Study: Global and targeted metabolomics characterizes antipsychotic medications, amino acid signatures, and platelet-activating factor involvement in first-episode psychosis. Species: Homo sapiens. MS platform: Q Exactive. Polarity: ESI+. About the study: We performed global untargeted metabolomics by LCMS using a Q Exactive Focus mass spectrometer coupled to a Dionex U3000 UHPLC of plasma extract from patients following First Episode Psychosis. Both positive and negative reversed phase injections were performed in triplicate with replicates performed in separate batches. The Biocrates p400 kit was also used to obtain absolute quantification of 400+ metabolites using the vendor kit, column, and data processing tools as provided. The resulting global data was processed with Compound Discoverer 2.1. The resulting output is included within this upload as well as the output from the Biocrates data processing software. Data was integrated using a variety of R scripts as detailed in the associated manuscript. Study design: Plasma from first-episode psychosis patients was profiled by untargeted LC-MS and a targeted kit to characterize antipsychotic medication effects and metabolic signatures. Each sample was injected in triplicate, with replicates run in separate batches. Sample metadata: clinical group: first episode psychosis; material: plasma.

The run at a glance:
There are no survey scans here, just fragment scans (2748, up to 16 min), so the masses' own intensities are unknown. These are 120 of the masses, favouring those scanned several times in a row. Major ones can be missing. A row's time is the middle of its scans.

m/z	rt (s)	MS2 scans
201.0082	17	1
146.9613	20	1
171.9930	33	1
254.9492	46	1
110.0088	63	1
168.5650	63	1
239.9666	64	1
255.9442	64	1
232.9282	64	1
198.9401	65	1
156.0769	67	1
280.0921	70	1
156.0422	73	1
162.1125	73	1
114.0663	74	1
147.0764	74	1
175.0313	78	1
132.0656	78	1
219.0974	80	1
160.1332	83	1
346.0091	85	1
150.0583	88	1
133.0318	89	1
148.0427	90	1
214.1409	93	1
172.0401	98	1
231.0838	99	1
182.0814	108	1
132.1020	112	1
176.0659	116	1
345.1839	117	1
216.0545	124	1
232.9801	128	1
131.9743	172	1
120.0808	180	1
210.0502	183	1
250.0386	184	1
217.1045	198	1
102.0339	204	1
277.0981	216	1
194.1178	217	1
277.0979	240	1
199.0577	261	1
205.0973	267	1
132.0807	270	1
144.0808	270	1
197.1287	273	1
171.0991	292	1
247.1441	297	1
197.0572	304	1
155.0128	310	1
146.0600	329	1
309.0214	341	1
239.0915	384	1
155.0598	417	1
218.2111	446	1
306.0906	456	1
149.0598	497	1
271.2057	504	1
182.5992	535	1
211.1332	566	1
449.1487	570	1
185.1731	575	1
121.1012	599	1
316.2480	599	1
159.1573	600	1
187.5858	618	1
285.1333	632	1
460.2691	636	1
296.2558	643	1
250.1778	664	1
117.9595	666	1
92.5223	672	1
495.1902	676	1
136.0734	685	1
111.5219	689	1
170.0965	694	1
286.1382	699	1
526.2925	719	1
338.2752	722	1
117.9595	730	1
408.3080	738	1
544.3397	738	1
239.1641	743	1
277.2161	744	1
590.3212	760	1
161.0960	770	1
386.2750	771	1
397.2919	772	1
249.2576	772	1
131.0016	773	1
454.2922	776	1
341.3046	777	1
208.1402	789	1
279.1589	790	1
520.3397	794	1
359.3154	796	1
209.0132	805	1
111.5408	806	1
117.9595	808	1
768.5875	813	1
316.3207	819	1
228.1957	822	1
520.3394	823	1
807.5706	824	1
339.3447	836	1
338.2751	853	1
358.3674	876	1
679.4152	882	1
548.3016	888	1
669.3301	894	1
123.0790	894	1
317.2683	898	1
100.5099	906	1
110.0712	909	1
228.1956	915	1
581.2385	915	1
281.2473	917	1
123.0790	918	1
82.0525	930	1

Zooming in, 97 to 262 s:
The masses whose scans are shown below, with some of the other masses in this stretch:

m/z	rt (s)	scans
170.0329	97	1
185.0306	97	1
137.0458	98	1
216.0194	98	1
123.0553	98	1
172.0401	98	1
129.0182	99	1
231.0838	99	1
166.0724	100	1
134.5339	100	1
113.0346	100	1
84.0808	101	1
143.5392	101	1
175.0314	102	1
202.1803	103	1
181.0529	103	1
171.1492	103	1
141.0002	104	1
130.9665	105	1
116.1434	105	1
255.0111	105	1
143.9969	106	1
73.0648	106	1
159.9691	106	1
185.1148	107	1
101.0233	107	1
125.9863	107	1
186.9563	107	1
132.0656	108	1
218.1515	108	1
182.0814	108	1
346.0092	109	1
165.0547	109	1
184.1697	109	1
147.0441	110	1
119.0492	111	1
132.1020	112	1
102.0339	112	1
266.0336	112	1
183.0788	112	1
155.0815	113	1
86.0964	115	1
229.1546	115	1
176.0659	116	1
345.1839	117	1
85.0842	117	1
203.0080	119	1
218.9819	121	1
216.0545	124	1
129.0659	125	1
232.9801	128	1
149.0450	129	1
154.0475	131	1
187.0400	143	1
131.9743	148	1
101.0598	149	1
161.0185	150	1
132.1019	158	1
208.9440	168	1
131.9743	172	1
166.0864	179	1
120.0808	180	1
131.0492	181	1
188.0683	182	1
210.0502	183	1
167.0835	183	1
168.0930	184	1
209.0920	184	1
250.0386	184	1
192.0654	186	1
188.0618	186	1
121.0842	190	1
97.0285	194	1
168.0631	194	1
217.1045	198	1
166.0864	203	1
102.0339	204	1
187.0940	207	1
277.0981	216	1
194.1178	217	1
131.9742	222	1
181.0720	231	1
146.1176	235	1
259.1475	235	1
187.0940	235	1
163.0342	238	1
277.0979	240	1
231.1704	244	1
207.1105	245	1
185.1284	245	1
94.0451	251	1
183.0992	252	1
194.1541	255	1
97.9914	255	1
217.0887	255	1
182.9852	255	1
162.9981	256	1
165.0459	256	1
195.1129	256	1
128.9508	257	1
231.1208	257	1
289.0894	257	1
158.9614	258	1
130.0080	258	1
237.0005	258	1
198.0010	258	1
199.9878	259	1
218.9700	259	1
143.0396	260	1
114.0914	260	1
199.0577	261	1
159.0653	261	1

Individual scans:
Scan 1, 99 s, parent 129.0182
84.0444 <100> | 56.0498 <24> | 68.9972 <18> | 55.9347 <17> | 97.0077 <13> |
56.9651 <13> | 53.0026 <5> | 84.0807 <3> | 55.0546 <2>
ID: Tentative composition C5H5O4+. This ion alone may not settle the call. Much of the strong signal is not assigned to this ion.

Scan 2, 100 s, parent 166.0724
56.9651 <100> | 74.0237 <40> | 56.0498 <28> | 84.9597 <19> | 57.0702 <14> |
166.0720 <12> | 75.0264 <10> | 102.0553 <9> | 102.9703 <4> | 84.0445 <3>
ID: Tentative composition C6H8N5O+. The call may need more than this one scan. Much of the strong signal is not assigned to this ion.

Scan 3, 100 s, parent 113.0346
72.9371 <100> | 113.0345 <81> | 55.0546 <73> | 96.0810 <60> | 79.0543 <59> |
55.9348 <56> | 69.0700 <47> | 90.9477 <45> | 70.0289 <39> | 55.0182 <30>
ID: The ion is C4H5N2O2+. Much of the strong signal is not assigned to this ion.

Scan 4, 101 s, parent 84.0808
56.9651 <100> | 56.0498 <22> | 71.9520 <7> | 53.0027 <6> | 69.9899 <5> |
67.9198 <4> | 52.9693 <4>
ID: The ion is C5H10N+. This scan alone may not settle the call. Much of the strong signal is not assigned to this ion.

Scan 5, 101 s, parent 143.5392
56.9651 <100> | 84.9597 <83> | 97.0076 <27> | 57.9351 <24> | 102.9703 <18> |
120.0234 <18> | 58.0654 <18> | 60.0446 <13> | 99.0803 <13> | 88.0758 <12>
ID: No confident match or formula.

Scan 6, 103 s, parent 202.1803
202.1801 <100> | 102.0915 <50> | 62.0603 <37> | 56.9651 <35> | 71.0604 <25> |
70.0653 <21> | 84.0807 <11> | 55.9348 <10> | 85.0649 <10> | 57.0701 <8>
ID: Ion C11H24NO2+, likely [M+H]+ of C11H23NO2; structure open. Estimated probability 0.81.
Candidates for C11H23NO2 [M+H]+, with the chance of each:
  4-Hydroxy-1-(2-hydroxyethyl)-2,2,6,6-tetramethylpiperidine, CC1(C)CC(O)CC(C)(C)N1CCO (28%)
  1-(2-hydroxyethyl)-2,2,5,5-tetramethylpiperidin-4-ol, CC1(C)CN(CCO)C(C)(C)CC1O (9%)
  1-hydroxy-2,2,6-trimethyl-6-propylpiperidin-4-ol, CCCC1(C)CC(O)CC(C)(C)N1O (8%)
  1-(1-hydroxyethyl)-2,2,6,6-tetramethylpiperidin-4-ol, CC(O)N1C(C)(C)CC(O)CC1(C)C (7%)
  2,2-diethyl-1-hydroxy-6,6-dimethylpiperidin-4-ol, CCC1(CC)CC(O)CC(C)(C)N1O (4%)
  none of these (44%)
Peak assignments:
  57.0701: C4H9+ (loss of C7H15NO2)
  62.0603: C2H8NO+ (loss of C9H16O)
  70.0653: C4H8N+ (loss of C7H16O2)
  84.0807: C5H10N+ (loss of C6H14O2)
  85.0649: C5H9O+ (loss of C6H15NO)
  102.0915: C5H12NO+ (loss of C6H12O)
  202.1801: C11H24NO2+ (precursor)

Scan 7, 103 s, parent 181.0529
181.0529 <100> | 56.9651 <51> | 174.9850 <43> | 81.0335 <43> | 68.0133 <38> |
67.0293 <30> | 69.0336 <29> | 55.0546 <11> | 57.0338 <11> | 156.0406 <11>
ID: Fragments with one fitting formula: 67.0293 C3H3N2+, 57.0338 C3H5O+, 55.0546 C4H7+.

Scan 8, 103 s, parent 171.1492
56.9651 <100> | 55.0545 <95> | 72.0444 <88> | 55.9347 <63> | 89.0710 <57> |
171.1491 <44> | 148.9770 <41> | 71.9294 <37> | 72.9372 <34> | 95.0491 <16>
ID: Ion C9H19N2O+, likely [M+H]+ of C9H18N2O; structure open.

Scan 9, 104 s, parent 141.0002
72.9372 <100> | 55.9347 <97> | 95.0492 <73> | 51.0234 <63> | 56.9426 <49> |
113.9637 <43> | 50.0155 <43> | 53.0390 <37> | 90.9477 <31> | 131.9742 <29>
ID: The ion is C6H5O2S+. Much of the strong signal is not assigned to this ion.

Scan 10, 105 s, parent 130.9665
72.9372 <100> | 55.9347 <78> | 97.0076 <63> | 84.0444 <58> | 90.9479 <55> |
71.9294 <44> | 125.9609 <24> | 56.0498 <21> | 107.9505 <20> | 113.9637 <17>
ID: Reads as inorganic or metal-containing ion. Estimated probability 0.80.

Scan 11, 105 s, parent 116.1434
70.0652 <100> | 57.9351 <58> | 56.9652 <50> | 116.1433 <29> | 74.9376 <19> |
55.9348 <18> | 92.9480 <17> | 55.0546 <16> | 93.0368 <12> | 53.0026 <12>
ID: Tentative composition C7H18N+. This scan alone may not settle the call. Much of the strong signal is not assigned to this ion.

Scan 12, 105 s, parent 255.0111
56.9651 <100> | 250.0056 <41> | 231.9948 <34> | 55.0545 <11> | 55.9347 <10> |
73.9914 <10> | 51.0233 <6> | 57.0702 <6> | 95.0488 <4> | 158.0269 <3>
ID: Fragments with one fitting formula: 51.0233 C4H3+.

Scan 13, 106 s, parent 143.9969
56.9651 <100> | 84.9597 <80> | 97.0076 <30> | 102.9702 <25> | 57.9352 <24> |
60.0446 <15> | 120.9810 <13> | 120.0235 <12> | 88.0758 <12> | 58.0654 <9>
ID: No confident match or formula.

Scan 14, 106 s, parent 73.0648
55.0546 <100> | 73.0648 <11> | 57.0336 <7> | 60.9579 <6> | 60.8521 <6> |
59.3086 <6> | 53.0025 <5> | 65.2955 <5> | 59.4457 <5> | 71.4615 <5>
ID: Ion C4H9O+, likely [M+H]+ of C4H8O; structure open. Estimated probability 0.95.
Candidates for C4H8O [M+H]+, with the chance of each:
  Tetrahydrofuran, C1CCOC1 (34%)
  Butanone, CCC(C)=O (8%)
  2-methylpropanal, CC(C)C=O (6%)
  Cyclobutanol, OC1CCC1 (3%)
  none of these (49%)
Peak assignments:
  55.0546: C4H7+ (loss of H2O)
  57.0336: C3H5O+ (loss of CH4)
  73.0648: C4H9O+ (precursor)

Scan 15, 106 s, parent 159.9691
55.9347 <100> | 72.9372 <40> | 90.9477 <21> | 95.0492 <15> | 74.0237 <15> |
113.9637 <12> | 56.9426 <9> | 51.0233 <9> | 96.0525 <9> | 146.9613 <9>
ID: Probably not a sample metabolite as such: iron adduct ion, FeC3H6NO3+. Estimated probability 0.97.

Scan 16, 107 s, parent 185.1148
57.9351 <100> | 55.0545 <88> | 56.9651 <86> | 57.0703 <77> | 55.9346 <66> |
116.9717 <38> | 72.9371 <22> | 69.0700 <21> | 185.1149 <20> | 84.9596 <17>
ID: Tentative composition C8H18NaO3+. This scan alone may not settle the call.

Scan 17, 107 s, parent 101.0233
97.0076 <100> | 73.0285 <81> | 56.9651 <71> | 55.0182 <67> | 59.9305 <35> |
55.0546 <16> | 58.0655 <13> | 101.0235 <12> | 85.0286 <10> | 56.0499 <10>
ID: The ion is C4H5O3+. Much of the strong signal is not assigned to this ion.

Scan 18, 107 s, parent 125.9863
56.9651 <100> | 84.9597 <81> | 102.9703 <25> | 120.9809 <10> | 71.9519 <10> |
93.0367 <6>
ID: Reads as inorganic or metal-containing ion. Estimated probability 0.80.

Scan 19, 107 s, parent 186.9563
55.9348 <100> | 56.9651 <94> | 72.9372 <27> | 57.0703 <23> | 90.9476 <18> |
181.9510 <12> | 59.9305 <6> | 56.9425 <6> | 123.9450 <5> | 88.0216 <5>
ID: Reads as inorganic or metal-containing ion. Estimated probability 0.80.

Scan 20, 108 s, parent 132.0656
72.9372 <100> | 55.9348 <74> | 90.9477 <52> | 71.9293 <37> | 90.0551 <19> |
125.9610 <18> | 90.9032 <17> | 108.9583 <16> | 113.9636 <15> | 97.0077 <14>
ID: Ion C5H10NO3+, likely [M+H]+ of C5H9NO3; structure open. Much of the strong signal is not assigned to this ion.

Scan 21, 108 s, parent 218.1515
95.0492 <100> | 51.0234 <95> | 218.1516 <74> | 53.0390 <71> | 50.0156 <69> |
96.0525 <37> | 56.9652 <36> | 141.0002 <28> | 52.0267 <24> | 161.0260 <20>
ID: Tentative composition C12H21NNaO+. This ion alone may not settle the call. Estimated probability 0.80.
Peak assignments:
  50.0156: C4H2+•
  51.0234: C4H3+ (loss of C8H18NNaO)
  53.0390: C4H5+ (loss of C8H16NNaO)
  95.0492: C6H7O+ (loss of C6H14NNa)
  218.1516: C12H21NNaO+ (precursor)

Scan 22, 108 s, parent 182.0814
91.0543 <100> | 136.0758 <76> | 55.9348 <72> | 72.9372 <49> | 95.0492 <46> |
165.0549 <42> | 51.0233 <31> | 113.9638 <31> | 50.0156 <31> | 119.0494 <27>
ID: Tentatively Tyrosine, NC(Cc1ccc(O)cc1)C(=O)O or a related isomer (C9H11NO3, [M+H]+). Estimated probability 0.67. Likely class: Carboxylic acids and derivatives.
Candidates for C9H11NO3 [M+H]+, with the chance of each:
  Tyrosine, NC(Cc1ccc(O)cc1)C(=O)O (7%)
  o-Tyrosine, NC(Cc1ccccc1O)C(=O)O (4%)
  none of these (89%)
Peak assignments:
  50.0156: C4H2+•
  51.0233: C4H3+ (loss of C5H9NO3)
  91.0543: C7H7+ (loss of C2H5NO3)
  95.0492: C6H7O+ (loss of C3H5NO2)
  119.0494: C8H7O+ (loss of CH5NO2)
  136.0758: C8H10NO+ (loss of CH2O2)
  165.0549: C9H9O3+ (loss of NH3)

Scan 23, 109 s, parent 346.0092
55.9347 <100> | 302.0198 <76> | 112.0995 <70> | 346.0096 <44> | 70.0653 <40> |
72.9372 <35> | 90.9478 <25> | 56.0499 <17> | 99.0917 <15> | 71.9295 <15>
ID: Probably not a sample metabolite as such: iron adduct ion, FeC10H14N2O8+. Estimated probability 0.67.

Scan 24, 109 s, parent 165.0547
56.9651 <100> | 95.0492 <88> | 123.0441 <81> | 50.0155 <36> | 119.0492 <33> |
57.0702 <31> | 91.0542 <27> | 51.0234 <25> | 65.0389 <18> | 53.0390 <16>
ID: Appears at about the same time as scan 22, and the two masses fit one molecule, C9H11NO3, as [M+H]+ there and [M+H-NH3]+ here. That would make the ion C9H9O3+.
Peak assignments:
  50.0155: C4H2+•
  51.0234: C4H3+ (loss of C5H6O3)
  53.0390: C4H5+ (loss of C5H4O3)
  65.0389: C5H5+ (loss of C4H4O3)
  91.0542: C7H7+ (loss of C2H2O3)
  95.0492: C6H7O+ (loss of C3H2O2)
  119.0492: C8H7O+ (loss of CH2O2)
  123.0441: C7H7O2+ (loss of C2H2O)

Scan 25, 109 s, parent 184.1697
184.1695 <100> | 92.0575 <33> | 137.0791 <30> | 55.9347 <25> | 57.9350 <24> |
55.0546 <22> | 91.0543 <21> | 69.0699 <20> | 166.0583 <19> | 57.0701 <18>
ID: Tentative composition C11H22NO+.

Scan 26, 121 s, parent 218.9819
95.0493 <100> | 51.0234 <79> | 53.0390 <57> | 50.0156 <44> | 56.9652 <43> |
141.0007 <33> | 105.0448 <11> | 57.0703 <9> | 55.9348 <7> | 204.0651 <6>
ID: No annotation.

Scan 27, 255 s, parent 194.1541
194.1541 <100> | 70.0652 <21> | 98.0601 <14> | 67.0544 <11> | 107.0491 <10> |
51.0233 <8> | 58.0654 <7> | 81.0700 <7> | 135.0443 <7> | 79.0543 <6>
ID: Tentative composition C12H20NO+. Estimated probability 0.75.
Peak assignments:
  51.0233: C4H3+ (loss of C8H17NO)
  58.0654: C3H8N+ (loss of C9H12O)
  67.0544: C5H7+ (loss of C7H13NO)
  70.0652: C4H8N+ (loss of C8H12O)
  79.0543: C6H7+ (loss of C6H13NO)
  81.0700: C6H9+ (loss of C6H11NO)
  98.0601: C5H8NO+ (loss of C7H12)
  107.0491: C7H7O+ (loss of C5H13N)
  194.1541: C12H20NO+ (precursor)

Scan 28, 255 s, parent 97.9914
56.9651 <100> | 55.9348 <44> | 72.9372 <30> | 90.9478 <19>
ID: Reads as inorganic or metal-containing ion. Estimated probability 0.80.

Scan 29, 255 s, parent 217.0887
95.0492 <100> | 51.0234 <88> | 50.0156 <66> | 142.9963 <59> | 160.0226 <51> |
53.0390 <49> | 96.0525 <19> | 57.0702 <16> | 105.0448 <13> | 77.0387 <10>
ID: Fragments with one fitting formula: 95.0492 C6H7O+, 57.0702 C4H9+, 53.0390 C4H5+, 51.0234 C4H3+. Ranked ion formulas (unconfirmed): C10H17O3S+ 0.33.

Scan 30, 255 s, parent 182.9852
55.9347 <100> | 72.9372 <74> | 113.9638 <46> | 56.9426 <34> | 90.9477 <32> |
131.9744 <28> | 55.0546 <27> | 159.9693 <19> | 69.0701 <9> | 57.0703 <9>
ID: Reads as inorganic or metal-containing ion. Estimated probability 0.80.

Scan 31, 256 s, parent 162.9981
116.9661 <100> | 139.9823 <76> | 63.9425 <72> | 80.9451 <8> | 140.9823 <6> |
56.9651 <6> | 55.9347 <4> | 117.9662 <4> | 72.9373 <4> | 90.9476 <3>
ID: Reads as inorganic or metal-containing ion. Estimated probability 0.80.

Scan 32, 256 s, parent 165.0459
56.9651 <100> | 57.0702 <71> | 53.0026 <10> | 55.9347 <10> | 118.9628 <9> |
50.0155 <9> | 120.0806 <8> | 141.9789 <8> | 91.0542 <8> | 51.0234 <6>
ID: Fragments with one fitting formula: 91.0542 C7H7+, 51.0234 C4H3+.

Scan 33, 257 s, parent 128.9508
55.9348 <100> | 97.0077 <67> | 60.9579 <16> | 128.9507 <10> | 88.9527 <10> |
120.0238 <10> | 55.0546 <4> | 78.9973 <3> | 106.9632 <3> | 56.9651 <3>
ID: Probably not a sample metabolite as such: iron adduct ion, FeC2H3NO2+. Estimated probability 0.97.

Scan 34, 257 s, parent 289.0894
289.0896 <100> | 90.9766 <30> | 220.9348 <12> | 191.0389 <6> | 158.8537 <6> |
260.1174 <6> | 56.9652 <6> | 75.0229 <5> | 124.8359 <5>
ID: Tentative composition C10H18NaO8+. The call may need more than this one scan.

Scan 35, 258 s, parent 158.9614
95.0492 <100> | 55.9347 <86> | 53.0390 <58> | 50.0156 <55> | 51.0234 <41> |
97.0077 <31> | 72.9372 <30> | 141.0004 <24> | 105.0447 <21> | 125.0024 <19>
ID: Reads as salt cluster ion. Estimated probability 0.97.

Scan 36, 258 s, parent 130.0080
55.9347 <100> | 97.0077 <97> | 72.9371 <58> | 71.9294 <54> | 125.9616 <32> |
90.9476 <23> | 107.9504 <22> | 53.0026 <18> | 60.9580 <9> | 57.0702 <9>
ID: Reads as inorganic or metal-containing ion. Estimated probability 0.80.

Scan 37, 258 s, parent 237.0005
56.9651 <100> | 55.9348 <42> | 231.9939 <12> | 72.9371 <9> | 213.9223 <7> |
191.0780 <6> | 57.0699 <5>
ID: Reads as inorganic or metal-containing ion. Estimated probability 0.80.

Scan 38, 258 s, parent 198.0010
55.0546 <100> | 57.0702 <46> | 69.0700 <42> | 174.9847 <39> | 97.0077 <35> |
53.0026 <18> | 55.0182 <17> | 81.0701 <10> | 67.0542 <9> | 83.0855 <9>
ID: Unassigned.

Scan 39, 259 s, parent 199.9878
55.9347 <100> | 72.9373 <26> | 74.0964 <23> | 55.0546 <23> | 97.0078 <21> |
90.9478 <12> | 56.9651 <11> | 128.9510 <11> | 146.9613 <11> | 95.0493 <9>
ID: Probably not a sample metabolite as such: iron adduct ion, FeC5H8N2O3+. Estimated probability 0.50.

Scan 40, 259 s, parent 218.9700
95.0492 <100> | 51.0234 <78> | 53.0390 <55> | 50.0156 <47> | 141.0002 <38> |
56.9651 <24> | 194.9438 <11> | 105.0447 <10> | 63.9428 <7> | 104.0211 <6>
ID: Fragments with one fitting formula: 51.0234 C4H3+. Ranked ion formulas (unconfirmed): C8H8ClOS2+ 0.46.

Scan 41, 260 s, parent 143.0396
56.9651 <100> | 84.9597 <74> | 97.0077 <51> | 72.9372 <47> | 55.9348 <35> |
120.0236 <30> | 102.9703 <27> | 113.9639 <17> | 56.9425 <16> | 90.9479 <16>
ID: Unassigned.

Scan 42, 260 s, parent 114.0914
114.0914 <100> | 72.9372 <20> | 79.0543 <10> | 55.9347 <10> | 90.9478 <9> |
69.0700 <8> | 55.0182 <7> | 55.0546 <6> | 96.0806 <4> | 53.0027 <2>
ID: The ion is C6H12NO+.

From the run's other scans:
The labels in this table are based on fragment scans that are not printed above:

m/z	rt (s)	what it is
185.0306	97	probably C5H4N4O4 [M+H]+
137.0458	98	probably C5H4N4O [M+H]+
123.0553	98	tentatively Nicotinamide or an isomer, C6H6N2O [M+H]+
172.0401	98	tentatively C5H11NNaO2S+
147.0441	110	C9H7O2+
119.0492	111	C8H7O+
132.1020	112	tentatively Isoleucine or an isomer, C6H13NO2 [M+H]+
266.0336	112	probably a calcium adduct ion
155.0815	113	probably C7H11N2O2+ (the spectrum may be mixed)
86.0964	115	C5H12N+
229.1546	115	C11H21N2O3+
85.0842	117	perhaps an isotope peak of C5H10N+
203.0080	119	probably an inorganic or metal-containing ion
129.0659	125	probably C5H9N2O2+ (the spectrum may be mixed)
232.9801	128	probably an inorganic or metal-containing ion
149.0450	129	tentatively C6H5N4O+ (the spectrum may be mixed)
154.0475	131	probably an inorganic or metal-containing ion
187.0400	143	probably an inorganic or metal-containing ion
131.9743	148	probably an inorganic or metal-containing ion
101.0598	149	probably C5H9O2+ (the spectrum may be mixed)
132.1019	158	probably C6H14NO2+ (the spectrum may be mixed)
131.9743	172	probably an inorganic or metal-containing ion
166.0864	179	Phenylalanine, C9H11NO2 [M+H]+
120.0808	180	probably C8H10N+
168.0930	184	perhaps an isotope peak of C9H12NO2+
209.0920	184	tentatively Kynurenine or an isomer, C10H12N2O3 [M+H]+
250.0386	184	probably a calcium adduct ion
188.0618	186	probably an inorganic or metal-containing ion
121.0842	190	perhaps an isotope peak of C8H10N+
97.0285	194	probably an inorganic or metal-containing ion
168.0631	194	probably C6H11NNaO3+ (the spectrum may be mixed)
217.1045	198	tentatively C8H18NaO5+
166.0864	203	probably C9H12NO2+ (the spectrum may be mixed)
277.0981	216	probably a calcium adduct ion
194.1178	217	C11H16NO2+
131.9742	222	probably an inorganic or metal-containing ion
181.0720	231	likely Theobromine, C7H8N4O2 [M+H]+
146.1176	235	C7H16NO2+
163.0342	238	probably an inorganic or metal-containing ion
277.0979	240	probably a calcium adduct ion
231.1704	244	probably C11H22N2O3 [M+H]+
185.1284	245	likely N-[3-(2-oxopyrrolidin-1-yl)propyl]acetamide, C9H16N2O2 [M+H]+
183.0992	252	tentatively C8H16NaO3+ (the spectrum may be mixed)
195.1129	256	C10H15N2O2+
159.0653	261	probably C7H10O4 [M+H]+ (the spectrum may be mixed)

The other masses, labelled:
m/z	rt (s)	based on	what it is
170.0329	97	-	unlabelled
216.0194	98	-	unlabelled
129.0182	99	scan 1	tentatively C5H5O4+ (the spectrum may be mixed)
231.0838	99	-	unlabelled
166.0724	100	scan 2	tentatively C6H8N5O+ (the spectrum may be mixed)
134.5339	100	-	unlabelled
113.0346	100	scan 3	probably C4H5N2O2+ (the spectrum may be mixed)
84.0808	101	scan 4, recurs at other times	probably C5H10N+ (the spectrum may be mixed) (perhaps background, or a peak's tail)
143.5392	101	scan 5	unlabelled
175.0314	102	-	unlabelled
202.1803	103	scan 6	probably C11H23NO2 [M+H]+
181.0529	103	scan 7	unlabelled
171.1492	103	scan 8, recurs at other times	probably C9H18N2O [M+H]+ (perhaps background, or a peak's tail)
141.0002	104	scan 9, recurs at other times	probably C6H5O2S+ (the spectrum may be mixed) (perhaps background, or a peak's tail)
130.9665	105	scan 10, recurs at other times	probably an inorganic or metal-containing ion (perhaps background, or a peak's tail)
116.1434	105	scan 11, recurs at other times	tentatively C7H18N+ (the spectrum may be mixed) (perhaps background, or a peak's tail)
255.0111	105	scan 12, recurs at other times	unlabelled (perhaps background, or a peak's tail)
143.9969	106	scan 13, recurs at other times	unlabelled (perhaps background, or a peak's tail)
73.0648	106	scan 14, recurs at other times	probably C4H8O [M+H]+ (perhaps background, or a peak's tail)
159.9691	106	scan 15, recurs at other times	probably an iron adduct ion (perhaps background, or a peak's tail)
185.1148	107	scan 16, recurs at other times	tentatively C8H18NaO3+ (perhaps background, or a peak's tail)
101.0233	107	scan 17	probably C4H5O3+ (the spectrum may be mixed)
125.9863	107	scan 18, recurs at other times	probably an inorganic or metal-containing ion (perhaps background, or a peak's tail)
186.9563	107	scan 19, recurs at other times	probably an inorganic or metal-containing ion (perhaps background, or a peak's tail)
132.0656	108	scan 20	probably C5H9NO3 [M+H]+ (the spectrum may be mixed)
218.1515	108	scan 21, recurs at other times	tentatively C12H21NNaO+ (perhaps background, or a peak's tail)
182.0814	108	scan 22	tentatively Tyrosine or an isomer, C9H11NO3 [M+H]+
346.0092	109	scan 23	probably an iron adduct ion
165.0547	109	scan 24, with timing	probably [M+H-NH3]+ of the molecule that gives 182.0814 (tentatively Tyrosine or an isomer)
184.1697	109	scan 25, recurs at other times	tentatively C11H22NO+ (perhaps background, or a peak's tail)
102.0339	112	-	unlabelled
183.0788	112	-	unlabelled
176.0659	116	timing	probably [M+2Na-H]+ of the molecule that gives 132.1020 (tentatively Isoleucine or an isomer)
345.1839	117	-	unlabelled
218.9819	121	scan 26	unlabelled
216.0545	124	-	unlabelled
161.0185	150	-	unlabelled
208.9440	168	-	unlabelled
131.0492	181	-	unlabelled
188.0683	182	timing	probably [M+Na]+ of the molecule that gives 166.0864 (Phenylalanine)
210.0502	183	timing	probably [M+2Na-H]+ of the molecule that gives 166.0864 (Phenylalanine)
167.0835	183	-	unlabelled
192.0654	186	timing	probably [M+H-NH3]+ of the molecule that gives 209.0920 (tentatively Kynurenine or an isomer)
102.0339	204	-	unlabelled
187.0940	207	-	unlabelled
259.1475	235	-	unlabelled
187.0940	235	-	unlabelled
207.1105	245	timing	probably [M+Na]+ of the molecule that gives 185.1284 (likely N-[3-(2-oxopyrrolidin-1-yl)propyl]acetamide)
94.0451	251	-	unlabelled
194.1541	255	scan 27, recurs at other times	tentatively C12H20NO+ (perhaps background, or a peak's tail)
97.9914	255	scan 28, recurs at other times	probably an inorganic or metal-containing ion (perhaps background, or a peak's tail)
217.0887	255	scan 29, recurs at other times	unlabelled (perhaps background, or a peak's tail)
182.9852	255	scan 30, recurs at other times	probably an inorganic or metal-containing ion (perhaps background, or a peak's tail)
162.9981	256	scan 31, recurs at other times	probably an inorganic or metal-containing ion (perhaps background, or a peak's tail)
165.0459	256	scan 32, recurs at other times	unlabelled (perhaps background, or a peak's tail)
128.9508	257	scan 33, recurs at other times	probably an iron adduct ion (perhaps background, or a peak's tail)
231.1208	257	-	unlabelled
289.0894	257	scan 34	tentatively C10H18NaO8+
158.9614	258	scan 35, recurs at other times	probably a salt cluster ion (perhaps background, or a peak's tail)
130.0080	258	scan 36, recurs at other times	probably an inorganic or metal-containing ion (perhaps background, or a peak's tail)
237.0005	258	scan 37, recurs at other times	probably an inorganic or metal-containing ion (perhaps background, or a peak's tail)
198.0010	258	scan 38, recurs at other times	unlabelled (perhaps background, or a peak's tail)
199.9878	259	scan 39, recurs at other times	probably an iron adduct ion (perhaps background, or a peak's tail)
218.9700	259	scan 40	unlabelled
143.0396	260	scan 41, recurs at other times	unlabelled (perhaps background, or a peak's tail)
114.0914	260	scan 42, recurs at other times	probably C6H12NO+ (perhaps background, or a peak's tail)
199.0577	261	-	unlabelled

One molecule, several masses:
- At 108 s, 2 masses probably come from one molecule, tentatively Tyrosine or an isomer (C9H11NO3): 182.0814 [M+H]+ and 165.0547 [M+H-NH3]+.
- At 112 s, 2 masses probably come from one molecule, tentatively Isoleucine or an isomer (C6H13NO2): 132.1020 [M+H]+ and 176.0659 [M+2Na-H]+.
- At 179 s, 3 masses probably come from one molecule, Phenylalanine (C9H11NO2): 166.0864 [M+H]+, 188.0683 [M+Na]+ and 210.0502 [M+2Na-H]+.
- At 184 s, 2 masses probably come from one molecule, tentatively Kynurenine or an isomer (C10H12N2O3): 209.0920 [M+H]+ and 192.0654 [M+H-NH3]+.
- At 245 s, 2 masses probably come from one molecule, likely N-[3-(2-oxopyrrolidin-1-yl)propyl]acetamide (C9H16N2O2): 185.1284 [M+H]+ and 207.1105 [M+Na]+.